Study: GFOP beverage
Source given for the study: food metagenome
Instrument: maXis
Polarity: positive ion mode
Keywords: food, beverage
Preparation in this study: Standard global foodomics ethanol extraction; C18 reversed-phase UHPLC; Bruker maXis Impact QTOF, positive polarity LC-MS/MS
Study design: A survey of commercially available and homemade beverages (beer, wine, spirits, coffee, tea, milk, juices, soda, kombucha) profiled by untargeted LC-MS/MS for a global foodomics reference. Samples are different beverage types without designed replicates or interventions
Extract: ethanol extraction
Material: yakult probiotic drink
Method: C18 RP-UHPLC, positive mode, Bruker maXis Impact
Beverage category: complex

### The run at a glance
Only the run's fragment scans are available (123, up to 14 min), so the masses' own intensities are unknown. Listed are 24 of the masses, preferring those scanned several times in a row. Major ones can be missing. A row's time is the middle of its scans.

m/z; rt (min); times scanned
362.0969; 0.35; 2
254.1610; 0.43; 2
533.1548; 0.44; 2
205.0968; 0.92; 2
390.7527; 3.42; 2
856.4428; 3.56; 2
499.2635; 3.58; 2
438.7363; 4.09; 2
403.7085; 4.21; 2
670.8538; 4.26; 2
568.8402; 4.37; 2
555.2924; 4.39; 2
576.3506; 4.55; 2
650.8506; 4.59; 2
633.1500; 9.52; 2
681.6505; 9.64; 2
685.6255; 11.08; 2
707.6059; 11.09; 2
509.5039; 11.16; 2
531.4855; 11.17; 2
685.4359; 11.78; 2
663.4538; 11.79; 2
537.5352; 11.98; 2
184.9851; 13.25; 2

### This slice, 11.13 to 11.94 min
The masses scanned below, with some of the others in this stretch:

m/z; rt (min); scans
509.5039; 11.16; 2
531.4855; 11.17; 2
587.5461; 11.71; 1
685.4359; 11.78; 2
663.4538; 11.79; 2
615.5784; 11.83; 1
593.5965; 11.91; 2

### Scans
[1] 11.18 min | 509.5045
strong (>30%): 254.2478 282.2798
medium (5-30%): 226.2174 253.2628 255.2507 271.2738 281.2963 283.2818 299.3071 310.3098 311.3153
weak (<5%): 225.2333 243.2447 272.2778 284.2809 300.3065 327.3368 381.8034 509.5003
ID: Tentatively N-[2-(tetradecanoylamino)ethyl]hexadecanamide, CCCCCCCCCCCCCCCC(=O)NCCNC(=O)CCCCCCCCCCCCC or a related isomer (C32H64N2O2, [M+H]+). Estimated probability 0.50. Likely class: Fatty Acyls.
Peaks: 509.5003 precursor; 310.3098 C20H40NO+; 299.3071 C18H39N2O+; 282.2798 C18H36NO+; 281.2963 C18H37N2+; 271.2738 C16H35N2O+; 254.2478 C16H32NO+; 253.2628 C16H33N2+; 226.2174 C14H28NO+; 225.2333 C14H29N2+

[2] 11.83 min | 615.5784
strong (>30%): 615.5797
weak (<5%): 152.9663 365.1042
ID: Ion formula C38H76N2NaO2+; adduct and structure open. Another ion of the same compound would help confirm this.

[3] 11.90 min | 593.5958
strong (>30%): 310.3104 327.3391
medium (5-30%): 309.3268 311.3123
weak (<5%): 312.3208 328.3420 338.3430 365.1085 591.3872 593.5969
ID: [M+H]+ of C38H76N2O2; probably CCCCCCCCCCCCCCCCCC(=O)NCCNC(=O)CCCCCCCCCCCCCCCCC or a near isomer. Estimated probability 0.75. Likely class: Fatty Acyls.
Peaks: 593.5969 precursor; 327.3391 C20H43N2O+; 310.3104 C20H40NO+; 309.3268 C20H41N2+

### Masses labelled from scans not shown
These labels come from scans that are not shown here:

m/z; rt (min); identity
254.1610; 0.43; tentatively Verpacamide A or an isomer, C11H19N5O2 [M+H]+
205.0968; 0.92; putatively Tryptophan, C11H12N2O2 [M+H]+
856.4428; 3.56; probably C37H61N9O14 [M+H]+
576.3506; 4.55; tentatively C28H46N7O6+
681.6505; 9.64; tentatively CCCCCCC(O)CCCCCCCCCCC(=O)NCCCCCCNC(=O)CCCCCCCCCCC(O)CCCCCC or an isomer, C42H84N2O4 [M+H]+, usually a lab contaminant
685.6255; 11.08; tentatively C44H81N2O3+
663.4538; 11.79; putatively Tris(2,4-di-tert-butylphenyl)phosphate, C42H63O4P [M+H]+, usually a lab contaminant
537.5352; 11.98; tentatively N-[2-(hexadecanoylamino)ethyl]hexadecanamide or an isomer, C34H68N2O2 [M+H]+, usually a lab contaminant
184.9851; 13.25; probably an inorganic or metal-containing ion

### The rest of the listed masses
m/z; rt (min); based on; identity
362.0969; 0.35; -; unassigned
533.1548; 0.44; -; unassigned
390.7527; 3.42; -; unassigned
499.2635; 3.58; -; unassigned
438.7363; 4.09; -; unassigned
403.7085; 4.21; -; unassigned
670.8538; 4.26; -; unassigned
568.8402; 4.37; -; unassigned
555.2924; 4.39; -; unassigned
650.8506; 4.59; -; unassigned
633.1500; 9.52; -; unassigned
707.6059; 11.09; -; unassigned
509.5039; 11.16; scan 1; tentatively N-[2-(tetradecanoylamino)ethyl]hexadecanamide or an isomer, C32H64N2O2 [M+H]+, usually a lab contaminant
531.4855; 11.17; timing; probably [M+Na]+ of the molecule that gives 509.5039 (C32H64N2O2), usually a lab contaminant
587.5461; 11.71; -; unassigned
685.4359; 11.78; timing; probably [M+Na]+ of the molecule that gives 663.4538 (putatively Tris(2,4-di-tert-butylphenyl)phosphate), usually a lab contaminant
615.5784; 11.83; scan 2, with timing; probably [M+Na]+ of the molecule that gives 593.5965 (C38H76N2O2), usually a lab contaminant
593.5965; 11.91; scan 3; likely CCCCCCCCCCCCCCCCCC(=O)NCCNC(=O)CCCCCCCCCCCCCCCCC or an isomer, C38H76N2O2 [M+H]+, usually a lab contaminant

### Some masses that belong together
- At 11.16 min, 2 masses probably come from one molecule, tentatively N-[2-(tetradecanoylamino)ethyl]hexadecanamide or an isomer (C32H64N2O2), usually a lab contaminant: 509.5039 [M+H]+ and 531.4855 [M+Na]+.
- At 11.79 min, 2 masses probably come from one molecule, putatively Tris(2,4-di-tert-butylphenyl)phosphate (C42H63O4P), usually a lab contaminant: 663.4538 [M+H]+ and 685.4359 [M+Na]+.
- At 11.91 min, 2 masses probably come from one molecule, likely CCCCCCCCCCCCCCCCCC(=O)NCCNC(=O)CCCCCCCCCCCCCCCCC or an isomer (C38H76N2O2), usually a lab contaminant: 593.5965 [M+H]+ and 615.5784 [M+Na]+.